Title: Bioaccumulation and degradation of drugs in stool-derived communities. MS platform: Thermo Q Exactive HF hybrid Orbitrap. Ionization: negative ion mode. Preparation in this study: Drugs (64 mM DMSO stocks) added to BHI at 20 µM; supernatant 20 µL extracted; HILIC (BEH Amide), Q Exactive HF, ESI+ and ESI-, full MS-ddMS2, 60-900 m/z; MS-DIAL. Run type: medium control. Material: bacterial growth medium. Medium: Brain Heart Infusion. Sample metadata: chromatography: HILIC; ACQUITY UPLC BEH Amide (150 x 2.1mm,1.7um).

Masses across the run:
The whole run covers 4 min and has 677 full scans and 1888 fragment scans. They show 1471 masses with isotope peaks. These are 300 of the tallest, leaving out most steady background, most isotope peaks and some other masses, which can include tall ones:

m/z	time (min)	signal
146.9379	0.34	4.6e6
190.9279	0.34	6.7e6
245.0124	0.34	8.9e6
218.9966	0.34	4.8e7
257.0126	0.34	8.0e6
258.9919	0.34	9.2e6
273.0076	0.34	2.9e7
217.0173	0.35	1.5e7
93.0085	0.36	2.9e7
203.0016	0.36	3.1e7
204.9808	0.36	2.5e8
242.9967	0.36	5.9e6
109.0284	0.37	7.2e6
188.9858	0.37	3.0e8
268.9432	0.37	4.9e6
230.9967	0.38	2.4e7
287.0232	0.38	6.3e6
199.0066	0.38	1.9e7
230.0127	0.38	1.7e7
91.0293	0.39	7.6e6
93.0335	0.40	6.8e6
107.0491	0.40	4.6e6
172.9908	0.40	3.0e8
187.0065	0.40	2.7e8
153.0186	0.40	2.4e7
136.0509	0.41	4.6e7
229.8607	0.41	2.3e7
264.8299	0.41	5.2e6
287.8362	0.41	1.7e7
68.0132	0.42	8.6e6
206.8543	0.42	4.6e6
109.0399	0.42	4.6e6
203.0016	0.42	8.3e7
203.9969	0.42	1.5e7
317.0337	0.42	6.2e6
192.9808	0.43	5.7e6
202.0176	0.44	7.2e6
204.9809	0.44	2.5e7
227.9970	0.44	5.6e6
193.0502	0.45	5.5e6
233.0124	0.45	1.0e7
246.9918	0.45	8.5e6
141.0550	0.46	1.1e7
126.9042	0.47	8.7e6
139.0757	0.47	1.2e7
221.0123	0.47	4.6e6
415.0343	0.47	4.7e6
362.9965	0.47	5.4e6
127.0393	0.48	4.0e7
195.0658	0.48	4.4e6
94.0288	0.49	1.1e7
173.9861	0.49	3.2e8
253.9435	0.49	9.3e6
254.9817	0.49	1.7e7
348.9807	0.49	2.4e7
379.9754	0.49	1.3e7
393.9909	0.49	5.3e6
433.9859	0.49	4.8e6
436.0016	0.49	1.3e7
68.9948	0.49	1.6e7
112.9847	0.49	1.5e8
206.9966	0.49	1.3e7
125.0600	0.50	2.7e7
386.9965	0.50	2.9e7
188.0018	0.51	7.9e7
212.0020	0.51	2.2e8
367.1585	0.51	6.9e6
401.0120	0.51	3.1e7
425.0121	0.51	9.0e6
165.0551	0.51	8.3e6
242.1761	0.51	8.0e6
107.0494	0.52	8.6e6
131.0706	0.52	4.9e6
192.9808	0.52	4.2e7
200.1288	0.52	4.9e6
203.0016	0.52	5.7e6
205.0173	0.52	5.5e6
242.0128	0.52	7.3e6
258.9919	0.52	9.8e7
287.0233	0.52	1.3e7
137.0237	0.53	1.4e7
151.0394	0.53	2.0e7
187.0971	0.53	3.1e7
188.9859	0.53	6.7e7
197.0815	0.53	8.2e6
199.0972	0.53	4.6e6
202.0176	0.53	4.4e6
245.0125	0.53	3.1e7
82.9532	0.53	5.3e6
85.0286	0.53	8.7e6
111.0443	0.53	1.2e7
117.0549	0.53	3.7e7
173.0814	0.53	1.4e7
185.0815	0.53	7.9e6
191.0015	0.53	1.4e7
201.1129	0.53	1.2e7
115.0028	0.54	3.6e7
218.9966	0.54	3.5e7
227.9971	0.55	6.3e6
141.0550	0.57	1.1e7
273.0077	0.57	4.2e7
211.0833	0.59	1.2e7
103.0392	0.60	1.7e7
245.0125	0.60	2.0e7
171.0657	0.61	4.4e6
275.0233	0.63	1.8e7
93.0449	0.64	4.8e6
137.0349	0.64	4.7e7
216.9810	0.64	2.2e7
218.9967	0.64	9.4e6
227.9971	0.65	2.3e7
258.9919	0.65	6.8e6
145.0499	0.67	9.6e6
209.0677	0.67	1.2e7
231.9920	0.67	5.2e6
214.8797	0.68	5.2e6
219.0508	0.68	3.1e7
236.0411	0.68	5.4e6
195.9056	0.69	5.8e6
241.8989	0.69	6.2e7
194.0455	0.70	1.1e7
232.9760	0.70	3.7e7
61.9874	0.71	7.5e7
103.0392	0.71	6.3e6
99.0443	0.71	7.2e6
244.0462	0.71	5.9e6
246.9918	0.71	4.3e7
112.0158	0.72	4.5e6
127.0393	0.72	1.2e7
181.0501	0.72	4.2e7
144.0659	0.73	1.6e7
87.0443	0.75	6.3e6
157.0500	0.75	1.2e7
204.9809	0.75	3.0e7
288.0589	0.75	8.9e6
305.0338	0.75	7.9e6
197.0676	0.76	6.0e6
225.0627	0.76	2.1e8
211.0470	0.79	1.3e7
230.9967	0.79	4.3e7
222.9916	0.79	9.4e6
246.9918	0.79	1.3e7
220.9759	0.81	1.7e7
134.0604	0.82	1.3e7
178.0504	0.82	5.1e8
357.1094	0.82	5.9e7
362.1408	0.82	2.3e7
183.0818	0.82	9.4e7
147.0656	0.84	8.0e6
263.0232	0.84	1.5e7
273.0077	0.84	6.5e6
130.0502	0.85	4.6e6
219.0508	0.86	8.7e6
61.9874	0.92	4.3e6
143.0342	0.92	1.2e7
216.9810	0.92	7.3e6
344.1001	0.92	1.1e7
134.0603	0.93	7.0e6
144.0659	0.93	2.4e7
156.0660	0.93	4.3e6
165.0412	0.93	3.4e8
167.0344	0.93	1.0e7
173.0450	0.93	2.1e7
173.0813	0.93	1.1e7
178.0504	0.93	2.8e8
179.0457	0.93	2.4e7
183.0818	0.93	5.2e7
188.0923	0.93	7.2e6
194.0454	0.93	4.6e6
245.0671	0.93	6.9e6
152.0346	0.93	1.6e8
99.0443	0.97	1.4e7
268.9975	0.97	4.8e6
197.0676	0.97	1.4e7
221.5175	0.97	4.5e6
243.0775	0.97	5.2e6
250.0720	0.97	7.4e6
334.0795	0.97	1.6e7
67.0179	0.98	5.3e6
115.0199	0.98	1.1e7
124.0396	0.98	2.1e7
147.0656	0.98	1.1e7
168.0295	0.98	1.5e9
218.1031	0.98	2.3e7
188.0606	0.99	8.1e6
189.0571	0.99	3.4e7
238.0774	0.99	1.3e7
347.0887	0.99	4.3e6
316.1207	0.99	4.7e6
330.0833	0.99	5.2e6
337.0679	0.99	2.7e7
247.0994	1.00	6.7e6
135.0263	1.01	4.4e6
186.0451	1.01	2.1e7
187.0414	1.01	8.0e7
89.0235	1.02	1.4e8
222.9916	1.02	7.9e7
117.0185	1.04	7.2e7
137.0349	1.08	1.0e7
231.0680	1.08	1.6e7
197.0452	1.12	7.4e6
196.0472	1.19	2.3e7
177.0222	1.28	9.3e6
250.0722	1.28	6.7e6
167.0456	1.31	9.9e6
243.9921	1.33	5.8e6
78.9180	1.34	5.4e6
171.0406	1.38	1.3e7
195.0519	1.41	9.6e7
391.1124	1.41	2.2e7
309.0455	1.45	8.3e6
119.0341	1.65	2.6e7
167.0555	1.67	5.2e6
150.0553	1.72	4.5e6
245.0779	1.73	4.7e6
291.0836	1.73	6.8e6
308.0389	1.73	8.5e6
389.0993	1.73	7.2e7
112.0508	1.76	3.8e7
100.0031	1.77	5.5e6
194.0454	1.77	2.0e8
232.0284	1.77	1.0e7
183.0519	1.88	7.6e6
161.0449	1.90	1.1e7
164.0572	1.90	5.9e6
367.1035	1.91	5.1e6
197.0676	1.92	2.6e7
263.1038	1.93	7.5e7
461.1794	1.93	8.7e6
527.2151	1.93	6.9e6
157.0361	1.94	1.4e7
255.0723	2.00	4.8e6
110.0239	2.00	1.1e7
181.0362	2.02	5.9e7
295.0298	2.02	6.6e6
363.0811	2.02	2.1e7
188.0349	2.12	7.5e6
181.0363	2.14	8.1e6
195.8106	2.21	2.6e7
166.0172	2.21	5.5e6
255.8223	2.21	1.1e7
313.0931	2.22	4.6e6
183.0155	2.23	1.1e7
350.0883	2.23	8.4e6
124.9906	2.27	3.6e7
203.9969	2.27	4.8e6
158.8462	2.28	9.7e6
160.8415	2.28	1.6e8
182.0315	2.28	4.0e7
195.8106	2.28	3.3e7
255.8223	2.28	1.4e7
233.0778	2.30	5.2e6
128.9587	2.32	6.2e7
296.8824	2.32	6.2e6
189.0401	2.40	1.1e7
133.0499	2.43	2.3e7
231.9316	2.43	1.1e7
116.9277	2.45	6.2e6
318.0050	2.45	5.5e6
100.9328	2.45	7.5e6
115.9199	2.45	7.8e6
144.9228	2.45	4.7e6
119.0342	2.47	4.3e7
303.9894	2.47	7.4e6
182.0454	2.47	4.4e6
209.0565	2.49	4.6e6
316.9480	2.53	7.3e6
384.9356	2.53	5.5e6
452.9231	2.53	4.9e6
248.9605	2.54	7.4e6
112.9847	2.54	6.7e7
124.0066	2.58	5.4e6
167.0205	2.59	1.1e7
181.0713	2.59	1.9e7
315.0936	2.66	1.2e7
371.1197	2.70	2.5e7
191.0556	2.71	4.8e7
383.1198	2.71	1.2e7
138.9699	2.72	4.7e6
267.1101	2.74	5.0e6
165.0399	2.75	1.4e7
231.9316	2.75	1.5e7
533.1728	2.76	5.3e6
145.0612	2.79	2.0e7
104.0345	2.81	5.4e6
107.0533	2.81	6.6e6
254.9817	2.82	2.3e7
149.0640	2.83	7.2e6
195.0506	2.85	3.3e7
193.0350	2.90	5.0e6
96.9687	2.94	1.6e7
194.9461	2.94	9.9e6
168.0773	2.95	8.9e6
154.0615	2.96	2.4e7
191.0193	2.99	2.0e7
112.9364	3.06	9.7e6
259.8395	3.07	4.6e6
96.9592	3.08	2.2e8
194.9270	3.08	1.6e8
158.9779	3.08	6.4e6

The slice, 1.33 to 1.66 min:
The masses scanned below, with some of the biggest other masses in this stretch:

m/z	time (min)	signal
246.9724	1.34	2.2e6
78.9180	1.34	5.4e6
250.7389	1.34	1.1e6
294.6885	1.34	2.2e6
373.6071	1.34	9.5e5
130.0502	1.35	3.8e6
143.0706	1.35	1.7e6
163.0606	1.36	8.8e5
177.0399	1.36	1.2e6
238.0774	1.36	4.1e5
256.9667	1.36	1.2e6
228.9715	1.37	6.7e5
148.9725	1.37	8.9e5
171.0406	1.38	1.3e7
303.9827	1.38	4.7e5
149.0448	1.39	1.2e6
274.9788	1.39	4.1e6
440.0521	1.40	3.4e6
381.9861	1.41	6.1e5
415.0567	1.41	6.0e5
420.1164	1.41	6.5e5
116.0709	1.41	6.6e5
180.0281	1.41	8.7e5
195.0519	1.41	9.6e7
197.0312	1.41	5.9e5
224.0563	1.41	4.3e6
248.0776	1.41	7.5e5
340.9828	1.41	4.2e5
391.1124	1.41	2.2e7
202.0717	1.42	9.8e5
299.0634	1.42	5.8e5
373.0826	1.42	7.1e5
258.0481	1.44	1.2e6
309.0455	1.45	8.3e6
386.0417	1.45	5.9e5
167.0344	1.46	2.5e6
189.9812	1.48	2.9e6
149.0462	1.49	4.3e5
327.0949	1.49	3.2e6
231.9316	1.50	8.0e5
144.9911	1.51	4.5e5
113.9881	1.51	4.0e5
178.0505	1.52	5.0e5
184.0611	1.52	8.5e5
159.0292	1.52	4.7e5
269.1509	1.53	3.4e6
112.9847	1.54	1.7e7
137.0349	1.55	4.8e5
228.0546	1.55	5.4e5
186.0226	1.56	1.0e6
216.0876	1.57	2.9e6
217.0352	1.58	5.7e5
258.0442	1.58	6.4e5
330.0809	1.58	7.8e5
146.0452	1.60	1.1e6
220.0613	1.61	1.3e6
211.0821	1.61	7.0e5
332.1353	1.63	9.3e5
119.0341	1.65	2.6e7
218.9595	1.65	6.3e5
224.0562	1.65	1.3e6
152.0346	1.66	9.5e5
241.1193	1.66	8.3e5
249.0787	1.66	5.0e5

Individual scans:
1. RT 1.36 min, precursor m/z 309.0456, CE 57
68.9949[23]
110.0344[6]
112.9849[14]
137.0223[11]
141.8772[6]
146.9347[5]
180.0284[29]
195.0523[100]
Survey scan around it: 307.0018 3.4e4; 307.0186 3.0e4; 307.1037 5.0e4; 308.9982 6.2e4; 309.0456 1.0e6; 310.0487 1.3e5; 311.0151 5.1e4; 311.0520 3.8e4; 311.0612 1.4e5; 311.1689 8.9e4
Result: Ion formula C9H8F3N4O5-; adduct and structure open. Another ion of the same compound would help confirm this.

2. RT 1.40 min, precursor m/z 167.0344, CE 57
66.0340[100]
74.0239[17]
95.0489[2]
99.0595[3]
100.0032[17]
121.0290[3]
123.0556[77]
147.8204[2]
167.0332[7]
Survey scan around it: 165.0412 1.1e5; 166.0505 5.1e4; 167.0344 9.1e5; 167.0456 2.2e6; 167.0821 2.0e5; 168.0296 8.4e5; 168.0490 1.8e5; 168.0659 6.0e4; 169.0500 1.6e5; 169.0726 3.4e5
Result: Best ion formula, uncertain: C8H7O4-. Much of the strong signal is not assigned to this ion. The spectrum may be mixed.

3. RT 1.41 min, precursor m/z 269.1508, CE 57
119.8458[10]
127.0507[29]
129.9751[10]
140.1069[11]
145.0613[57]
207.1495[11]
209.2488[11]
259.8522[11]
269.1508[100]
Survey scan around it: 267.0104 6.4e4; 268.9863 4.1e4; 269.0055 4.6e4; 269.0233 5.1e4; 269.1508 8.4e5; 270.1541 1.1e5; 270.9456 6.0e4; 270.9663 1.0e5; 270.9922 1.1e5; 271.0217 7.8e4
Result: C13H21N2O4-; most likely C13H22N2O4 as [M-H]-. No structure assigned. Class: Carboxylic acids and derivatives. This scan alone may not settle the call.
Peak assignments: 127.0507 C5H7N2O2- | 140.1069 C8H14NO- | 145.0613 C5H9N2O3- | 207.1495 C12H19N2O- (CH2O3 lost) | 269.1508 C13H21N2O4- (precursor)

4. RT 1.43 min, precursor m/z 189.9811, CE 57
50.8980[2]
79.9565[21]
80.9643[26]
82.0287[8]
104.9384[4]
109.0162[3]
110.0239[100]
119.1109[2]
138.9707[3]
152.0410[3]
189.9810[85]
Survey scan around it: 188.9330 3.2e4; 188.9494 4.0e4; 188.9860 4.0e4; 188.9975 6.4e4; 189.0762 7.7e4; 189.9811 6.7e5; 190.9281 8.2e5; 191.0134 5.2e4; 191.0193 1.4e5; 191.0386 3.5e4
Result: C5H4NO5S-; most likely C5H5NO5S as [M-H]-. No structure assigned.
Peak assignments: 80.9643 HO3S- | 82.0287 C4H4NO- | 110.0239 C5H4NO2- (SO3 lost) | 189.9810 C5H4NO5S- (precursor)

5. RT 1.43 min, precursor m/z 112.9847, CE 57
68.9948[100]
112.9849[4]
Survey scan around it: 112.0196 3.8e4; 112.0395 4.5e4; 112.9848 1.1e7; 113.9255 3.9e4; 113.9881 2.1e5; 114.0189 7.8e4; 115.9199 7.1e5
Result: [M-H]- of C2HF3O2, probably Trifluoroacetic acid, O=C(O)C(F)(F)F. Class: Carboxylic acids and derivatives. This scan alone may not settle the call.
Structure candidates for C2HF3O2 [M-H]-, most likely first: Trifluoroacetic acid, O=C(O)C(F)(F)F, p=0.77 | none of these, p=0.23
Peak assignments: 68.9948 CF3- (CO2 lost) | 112.9849 C2F3O2- (precursor)

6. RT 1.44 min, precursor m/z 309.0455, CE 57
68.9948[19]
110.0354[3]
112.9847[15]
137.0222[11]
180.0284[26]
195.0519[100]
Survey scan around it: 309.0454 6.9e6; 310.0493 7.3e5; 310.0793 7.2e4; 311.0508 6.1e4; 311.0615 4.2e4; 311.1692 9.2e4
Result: Ion formula C9H8F3N4O5-; adduct and structure open. Another ion of the same compound would help confirm this.

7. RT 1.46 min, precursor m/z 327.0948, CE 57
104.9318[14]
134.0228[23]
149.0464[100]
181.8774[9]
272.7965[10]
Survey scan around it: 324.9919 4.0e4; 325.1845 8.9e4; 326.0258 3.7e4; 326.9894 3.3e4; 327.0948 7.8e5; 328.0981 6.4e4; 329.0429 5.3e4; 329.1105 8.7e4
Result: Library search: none. Ranked ion formulas (unconfirmed): C12H15N4O7-, score 0.20.

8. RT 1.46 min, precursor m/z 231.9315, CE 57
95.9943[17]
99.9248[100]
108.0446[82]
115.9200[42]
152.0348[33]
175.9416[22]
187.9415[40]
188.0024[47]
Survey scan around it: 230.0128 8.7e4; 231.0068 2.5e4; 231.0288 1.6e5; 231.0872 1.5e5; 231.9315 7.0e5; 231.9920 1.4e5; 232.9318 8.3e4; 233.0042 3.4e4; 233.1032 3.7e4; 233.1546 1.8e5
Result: Likely inorganic or metal-containing ion. This scan alone may not settle the call.

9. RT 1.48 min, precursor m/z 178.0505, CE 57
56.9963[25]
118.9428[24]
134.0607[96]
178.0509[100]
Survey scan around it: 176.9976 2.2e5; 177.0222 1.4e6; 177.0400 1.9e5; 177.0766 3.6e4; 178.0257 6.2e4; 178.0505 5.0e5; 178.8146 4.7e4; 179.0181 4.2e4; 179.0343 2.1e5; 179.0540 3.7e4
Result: C9H8NO3-; most likely C9H9NO3 as [M-H]-. No structure assigned.
Structure candidates for C9H9NO3 [M-H]-, most likely first: 4-Acetamidobenzoic acid, CC(=O)Nc1ccc(C(=O)O)cc1, p=0.32 | Hippuric acid, O=C(O)CNC(=O)c1ccccc1, p=0.04 | none of these, p=0.64
Peak assignments: 56.9963 C2HO2- | 134.0607 C8H8NO- (CO2 lost) | 178.0509 C9H8NO3- (precursor)

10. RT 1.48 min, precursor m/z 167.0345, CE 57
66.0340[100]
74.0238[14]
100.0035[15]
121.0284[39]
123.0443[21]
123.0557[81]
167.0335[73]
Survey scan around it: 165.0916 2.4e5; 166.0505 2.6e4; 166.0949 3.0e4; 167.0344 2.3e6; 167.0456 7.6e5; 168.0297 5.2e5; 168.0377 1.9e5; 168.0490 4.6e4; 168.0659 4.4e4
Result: Best ion formula, uncertain: C8H7O4-. Much of the strong signal is not assigned to this ion.

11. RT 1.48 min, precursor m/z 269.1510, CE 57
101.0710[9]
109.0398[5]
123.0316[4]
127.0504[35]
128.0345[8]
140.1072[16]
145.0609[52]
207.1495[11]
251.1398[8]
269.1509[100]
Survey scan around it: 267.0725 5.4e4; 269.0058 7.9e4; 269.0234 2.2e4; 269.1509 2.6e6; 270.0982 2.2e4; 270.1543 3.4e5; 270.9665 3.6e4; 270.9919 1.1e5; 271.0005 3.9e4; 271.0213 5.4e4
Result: C13H21N2O4-; most likely C13H22N2O4 as [M-H]-. No structure assigned. Class: Carboxylic acids and derivatives.
Peak assignments: 101.0710 C4H9N2O- | 109.0398 C5H5N2O- | 127.0504 C5H7N2O2- | 128.0345 C5H6NO3- | 140.1072 C8H14NO- | 145.0609 C5H9N2O3- | 207.1495 C12H19N2O- (CH2O3 lost) | 251.1398 C13H19N2O3- (H2O lost) | 269.1509 C13H21N2O4- (precursor)

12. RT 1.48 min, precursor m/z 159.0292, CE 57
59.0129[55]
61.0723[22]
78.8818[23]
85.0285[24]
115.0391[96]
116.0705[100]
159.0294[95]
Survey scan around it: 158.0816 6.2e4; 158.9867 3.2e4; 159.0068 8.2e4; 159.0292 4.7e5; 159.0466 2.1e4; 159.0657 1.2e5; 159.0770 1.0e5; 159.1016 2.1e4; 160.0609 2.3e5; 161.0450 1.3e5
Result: Ion formula C6H7O5-; adduct and structure open.
Peak assignments: 59.0129 C2H3O2- | 85.0285 C4H5O2- (C2H2O3 lost) | 115.0391 C5H7O3- (CO2 lost) | 159.0294 C6H7O5- (precursor)

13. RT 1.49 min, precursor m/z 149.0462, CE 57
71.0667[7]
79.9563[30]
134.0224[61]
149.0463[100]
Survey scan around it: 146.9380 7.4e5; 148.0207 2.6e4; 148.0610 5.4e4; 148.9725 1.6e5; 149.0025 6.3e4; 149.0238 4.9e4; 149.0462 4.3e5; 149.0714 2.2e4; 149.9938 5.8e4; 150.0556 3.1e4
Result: Best ion formula, uncertain: C6H5N4O-.

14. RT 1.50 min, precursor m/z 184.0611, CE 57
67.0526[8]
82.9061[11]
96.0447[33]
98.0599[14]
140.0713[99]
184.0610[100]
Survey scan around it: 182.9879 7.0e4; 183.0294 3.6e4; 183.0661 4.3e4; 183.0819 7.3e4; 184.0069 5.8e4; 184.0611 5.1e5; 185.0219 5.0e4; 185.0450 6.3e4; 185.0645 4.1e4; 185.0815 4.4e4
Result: C8H10NO4-; most likely C8H11NO4 as [M-H]-. No structure assigned.
Structure candidates for C8H11NO4 [M-H]-, most likely first: Eglumegad, NC1(C(=O)O)CCC2C(C(=O)O)C21, p=0.28 | 1-(2-oxopropanoyl)pyrrolidine-2-carboxylic acid, CC(=O)C(=O)N1CCCC1C(=O)O, p=0.04 | none of these, p=0.68
Peak assignments: 96.0447 C5H6NO- (C3H4O3 lost) | 98.0599 C5H8NO- (C3H2O3 lost) | 140.0713 C7H10NO2- (CO2 lost) | 184.0610 C8H10NO4- (precursor)

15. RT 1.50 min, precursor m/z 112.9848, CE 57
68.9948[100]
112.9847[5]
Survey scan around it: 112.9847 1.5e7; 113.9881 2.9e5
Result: [M-H]- of C2HF3O2, probably Trifluoroacetic acid, O=C(O)C(F)(F)F. Class: Carboxylic acids and derivatives. This scan alone may not settle the call.
Structure candidates for C2HF3O2 [M-H]-, most likely first: Trifluoroacetic acid, O=C(O)C(F)(F)F, p=0.77 | none of these, p=0.23
Peak assignments: 68.9948 CF3- (CO2 lost) | 112.9847 C2F3O2- (precursor)

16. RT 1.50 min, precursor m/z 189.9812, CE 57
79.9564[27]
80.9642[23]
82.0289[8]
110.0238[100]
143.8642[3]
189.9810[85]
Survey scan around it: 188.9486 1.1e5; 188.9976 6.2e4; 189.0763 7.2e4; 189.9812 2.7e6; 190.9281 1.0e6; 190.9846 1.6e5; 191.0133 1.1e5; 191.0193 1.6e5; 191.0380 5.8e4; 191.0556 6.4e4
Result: C5H4NO5S-; most likely C5H5NO5S as [M-H]-. No structure assigned.
Peak assignments: 80.9642 HO3S- | 82.0289 C4H4NO- | 110.0238 C5H4NO2- (SO3 lost) | 189.9810 C5H4NO5S- (precursor)

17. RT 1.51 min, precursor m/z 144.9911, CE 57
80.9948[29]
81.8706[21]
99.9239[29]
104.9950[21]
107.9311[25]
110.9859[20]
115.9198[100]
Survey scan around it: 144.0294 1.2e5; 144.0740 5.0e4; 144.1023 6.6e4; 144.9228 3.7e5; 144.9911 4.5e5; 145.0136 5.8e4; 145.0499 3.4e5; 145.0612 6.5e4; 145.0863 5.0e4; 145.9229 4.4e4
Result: Best ion formula, uncertain: C3HF4O2-. This scan alone may not settle the call. Much of the strong signal is not assigned to this ion. The spectrum may be mixed.

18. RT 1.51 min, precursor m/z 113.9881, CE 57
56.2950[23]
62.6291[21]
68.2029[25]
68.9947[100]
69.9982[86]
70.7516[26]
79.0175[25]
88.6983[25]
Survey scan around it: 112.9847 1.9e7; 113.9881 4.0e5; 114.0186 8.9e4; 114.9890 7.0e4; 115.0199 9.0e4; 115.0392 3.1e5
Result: Ion formula C2F3O2-; adduct and structure open. The selected precursor is its M+1 isotope peak.

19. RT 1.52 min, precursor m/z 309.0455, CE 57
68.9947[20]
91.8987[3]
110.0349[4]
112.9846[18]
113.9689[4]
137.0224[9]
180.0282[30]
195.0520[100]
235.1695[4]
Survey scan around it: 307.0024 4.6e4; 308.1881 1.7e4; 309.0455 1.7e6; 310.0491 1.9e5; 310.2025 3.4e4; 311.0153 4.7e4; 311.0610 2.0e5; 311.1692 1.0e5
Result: Ion formula C9H8F3N4O5-; adduct and structure open. Another ion of the same compound would help confirm this.

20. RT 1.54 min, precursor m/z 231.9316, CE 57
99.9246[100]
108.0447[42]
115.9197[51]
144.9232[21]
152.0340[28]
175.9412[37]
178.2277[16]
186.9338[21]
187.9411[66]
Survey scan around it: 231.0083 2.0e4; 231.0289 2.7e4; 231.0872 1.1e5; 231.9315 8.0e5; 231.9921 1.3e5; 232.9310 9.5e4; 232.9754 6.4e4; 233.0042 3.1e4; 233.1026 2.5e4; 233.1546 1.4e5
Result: Likely inorganic or metal-containing ion.

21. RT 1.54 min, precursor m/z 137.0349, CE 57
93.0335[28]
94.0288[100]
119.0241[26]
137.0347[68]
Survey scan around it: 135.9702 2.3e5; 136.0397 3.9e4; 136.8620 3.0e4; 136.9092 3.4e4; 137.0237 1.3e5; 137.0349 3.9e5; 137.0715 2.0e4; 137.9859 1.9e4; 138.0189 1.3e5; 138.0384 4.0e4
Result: C6H5N2O2-; most likely C6H6N2O2 as [M-H]-. No structure assigned. Class: Pyridines and derivatives.
Structure candidates for C6H6N2O2 [M-H]-, most likely first: 6-oxo-1H-pyridine-3-carboxamide, NC(=O)c1ccc(=O)[nH]c1, p=0.08 | 2-oxo-1H-pyridine-3-carboxamide, NC(=O)c1ccc[nH]c1=O, p=0.05 | 3-Hydroxypicolinamide, NC(=O)c1ncccc1O, p=0.04 | none of these, p=0.83
Peak assignments: 94.0288 C5H4NO- (HNCO lost) | 137.0347 C6H5N2O2- (precursor)

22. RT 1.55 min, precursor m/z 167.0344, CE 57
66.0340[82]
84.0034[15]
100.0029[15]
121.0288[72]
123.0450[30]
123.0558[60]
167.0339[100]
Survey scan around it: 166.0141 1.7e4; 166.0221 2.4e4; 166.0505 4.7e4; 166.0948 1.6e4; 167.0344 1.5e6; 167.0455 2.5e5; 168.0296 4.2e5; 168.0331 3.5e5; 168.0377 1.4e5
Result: Best ion formula, uncertain: C8H7O4-.

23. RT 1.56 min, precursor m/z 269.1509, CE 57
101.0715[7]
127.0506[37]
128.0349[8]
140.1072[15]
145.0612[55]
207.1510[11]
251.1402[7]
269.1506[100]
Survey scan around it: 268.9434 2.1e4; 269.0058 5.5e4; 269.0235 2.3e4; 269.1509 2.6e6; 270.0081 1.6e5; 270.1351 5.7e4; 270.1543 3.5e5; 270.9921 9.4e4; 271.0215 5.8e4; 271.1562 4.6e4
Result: C13H21N2O4-; most likely C13H22N2O4 as [M-H]-. No structure assigned. Class: Carboxylic acids and derivatives.
Peak assignments: 101.0715 C4H9N2O- | 127.0506 C5H7N2O2- | 128.0349 C5H6NO3- | 140.1072 C8H14NO- | 145.0612 C5H9N2O3- | 251.1402 C13H19N2O3- (H2O lost) | 269.1506 C13H21N2O4- (precursor)

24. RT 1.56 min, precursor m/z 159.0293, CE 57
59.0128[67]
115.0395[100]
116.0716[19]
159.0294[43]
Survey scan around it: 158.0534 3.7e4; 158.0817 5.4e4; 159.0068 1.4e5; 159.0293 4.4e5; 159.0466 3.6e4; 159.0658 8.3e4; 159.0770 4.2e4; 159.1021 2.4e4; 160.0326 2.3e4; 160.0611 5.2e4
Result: Ion formula C6H7O5-; adduct and structure open.
Peak assignments: 59.0128 C2H3O2- | 115.0395 C5H7O3- (CO2 lost) | 159.0294 C6H7O5- (precursor)

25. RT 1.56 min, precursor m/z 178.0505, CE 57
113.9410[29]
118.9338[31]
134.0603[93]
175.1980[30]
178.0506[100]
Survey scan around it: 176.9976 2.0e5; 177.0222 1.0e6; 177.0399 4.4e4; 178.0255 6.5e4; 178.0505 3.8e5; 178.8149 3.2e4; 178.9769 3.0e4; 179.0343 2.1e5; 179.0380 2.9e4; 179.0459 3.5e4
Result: C9H8NO3-; most likely C9H9NO3 as [M-H]-. No structure assigned.
Structure candidates for C9H9NO3 [M-H]-, most likely first: 4-Acetamidobenzoic acid, CC(=O)Nc1ccc(C(=O)O)cc1, p=0.27 | Hippuric acid, O=C(O)CNC(=O)c1ccccc1, p=0.03 | none of these, p=0.70
Peak assignments: 134.0603 C8H8NO- (CO2 lost) | 178.0506 C9H8NO3- (precursor)

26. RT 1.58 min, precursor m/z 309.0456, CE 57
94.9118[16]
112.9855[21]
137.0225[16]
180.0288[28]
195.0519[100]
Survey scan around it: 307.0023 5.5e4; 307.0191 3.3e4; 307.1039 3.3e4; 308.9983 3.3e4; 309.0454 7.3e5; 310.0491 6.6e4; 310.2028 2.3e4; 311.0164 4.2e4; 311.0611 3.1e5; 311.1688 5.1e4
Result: Ion formula C9H8F3N4O5-; adduct and structure open. Another ion of the same compound would help confirm this.

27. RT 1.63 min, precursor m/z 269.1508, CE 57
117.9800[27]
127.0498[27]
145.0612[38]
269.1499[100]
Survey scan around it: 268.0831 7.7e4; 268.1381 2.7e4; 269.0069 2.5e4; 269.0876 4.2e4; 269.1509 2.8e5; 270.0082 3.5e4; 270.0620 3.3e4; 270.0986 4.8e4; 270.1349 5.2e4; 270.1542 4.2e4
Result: C13H21N2O4-; most likely C13H22N2O4 as [M-H]-. No structure assigned. Class: Carboxylic acids and derivatives. This scan alone may not settle the call.
Peak assignments: 127.0498 C5H7N2O2- | 145.0612 C5H9N2O3- | 269.1499 C13H21N2O4- (precursor)

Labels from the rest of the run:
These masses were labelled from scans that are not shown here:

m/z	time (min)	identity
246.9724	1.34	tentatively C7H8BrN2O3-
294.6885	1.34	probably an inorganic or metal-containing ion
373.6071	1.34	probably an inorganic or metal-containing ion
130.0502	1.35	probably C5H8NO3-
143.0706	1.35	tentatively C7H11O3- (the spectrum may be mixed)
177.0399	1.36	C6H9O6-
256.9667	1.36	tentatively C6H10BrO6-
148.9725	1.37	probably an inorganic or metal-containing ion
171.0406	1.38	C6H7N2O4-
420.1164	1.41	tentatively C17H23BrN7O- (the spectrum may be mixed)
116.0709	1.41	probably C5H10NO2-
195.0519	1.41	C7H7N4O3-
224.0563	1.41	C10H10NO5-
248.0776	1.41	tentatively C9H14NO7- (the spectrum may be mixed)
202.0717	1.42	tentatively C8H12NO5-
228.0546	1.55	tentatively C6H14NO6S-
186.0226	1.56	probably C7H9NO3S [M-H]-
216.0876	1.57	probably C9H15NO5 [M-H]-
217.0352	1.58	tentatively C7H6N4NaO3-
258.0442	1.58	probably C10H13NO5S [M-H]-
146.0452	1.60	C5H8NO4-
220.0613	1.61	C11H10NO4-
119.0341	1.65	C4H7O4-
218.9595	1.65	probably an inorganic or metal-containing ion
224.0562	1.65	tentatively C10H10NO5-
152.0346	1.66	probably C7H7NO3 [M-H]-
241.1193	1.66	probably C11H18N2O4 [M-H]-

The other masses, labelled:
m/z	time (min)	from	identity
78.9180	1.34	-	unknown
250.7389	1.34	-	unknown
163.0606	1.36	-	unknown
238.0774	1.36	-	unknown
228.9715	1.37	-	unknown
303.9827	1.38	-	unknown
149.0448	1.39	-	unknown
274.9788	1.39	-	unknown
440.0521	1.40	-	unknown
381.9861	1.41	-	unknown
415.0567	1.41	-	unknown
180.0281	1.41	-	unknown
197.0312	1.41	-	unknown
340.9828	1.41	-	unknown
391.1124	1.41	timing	probably [2M-H]- of the molecule that gives 195.0519 (C7H8N4O3)
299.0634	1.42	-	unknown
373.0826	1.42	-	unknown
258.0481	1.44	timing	probably [M+NO3]- of the molecule that gives 195.0519 (C7H8N4O3)
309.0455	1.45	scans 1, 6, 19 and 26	probably C9H8F3N4O5-
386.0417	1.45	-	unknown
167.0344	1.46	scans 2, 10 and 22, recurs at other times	tentatively C8H7O4- (the spectrum may be mixed) (perhaps background, or a peak's tail)
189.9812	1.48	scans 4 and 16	probably C5H5NO5S [M-H]-
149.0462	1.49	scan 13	tentatively C6H5N4O-
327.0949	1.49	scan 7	unknown
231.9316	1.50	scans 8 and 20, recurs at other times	probably an inorganic or metal-containing ion (perhaps background, or a peak's tail)
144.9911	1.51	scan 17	tentatively C3HF4O2- (the spectrum may be mixed)
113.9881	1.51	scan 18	perhaps an isotope peak of C2F3O2-
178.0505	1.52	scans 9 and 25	probably C9H9NO3 [M-H]-
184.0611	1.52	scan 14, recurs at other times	probably C8H11NO4 [M-H]- (perhaps background, or a peak's tail)
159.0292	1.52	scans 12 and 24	C6H7O5-
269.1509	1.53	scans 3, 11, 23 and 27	probably C13H22N2O4 [M-H]-
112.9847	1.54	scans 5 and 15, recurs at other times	likely Trifluoroacetic acid, C2HF3O2 [M-H]-, usually a lab contaminant (perhaps background, or a peak's tail)
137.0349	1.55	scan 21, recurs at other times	probably C6H6N2O2 [M-H]- (perhaps background, or a peak's tail)
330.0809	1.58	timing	probably [M+CF3COO]- of the molecule that gives 216.0876 (C9H15NO5)
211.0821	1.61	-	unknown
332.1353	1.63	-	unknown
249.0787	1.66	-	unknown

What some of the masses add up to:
- At 1.41 min, 3 masses probably come from one molecule, C7H8N4O3: 195.0519 [M-H]-, 258.0481 [M+NO3]- and 391.1124 [2M-H]-.
- At 1.57 min, 2 masses probably come from one molecule, C9H15NO5: 216.0876 [M-H]- and 330.0809 [M+CF3COO]-.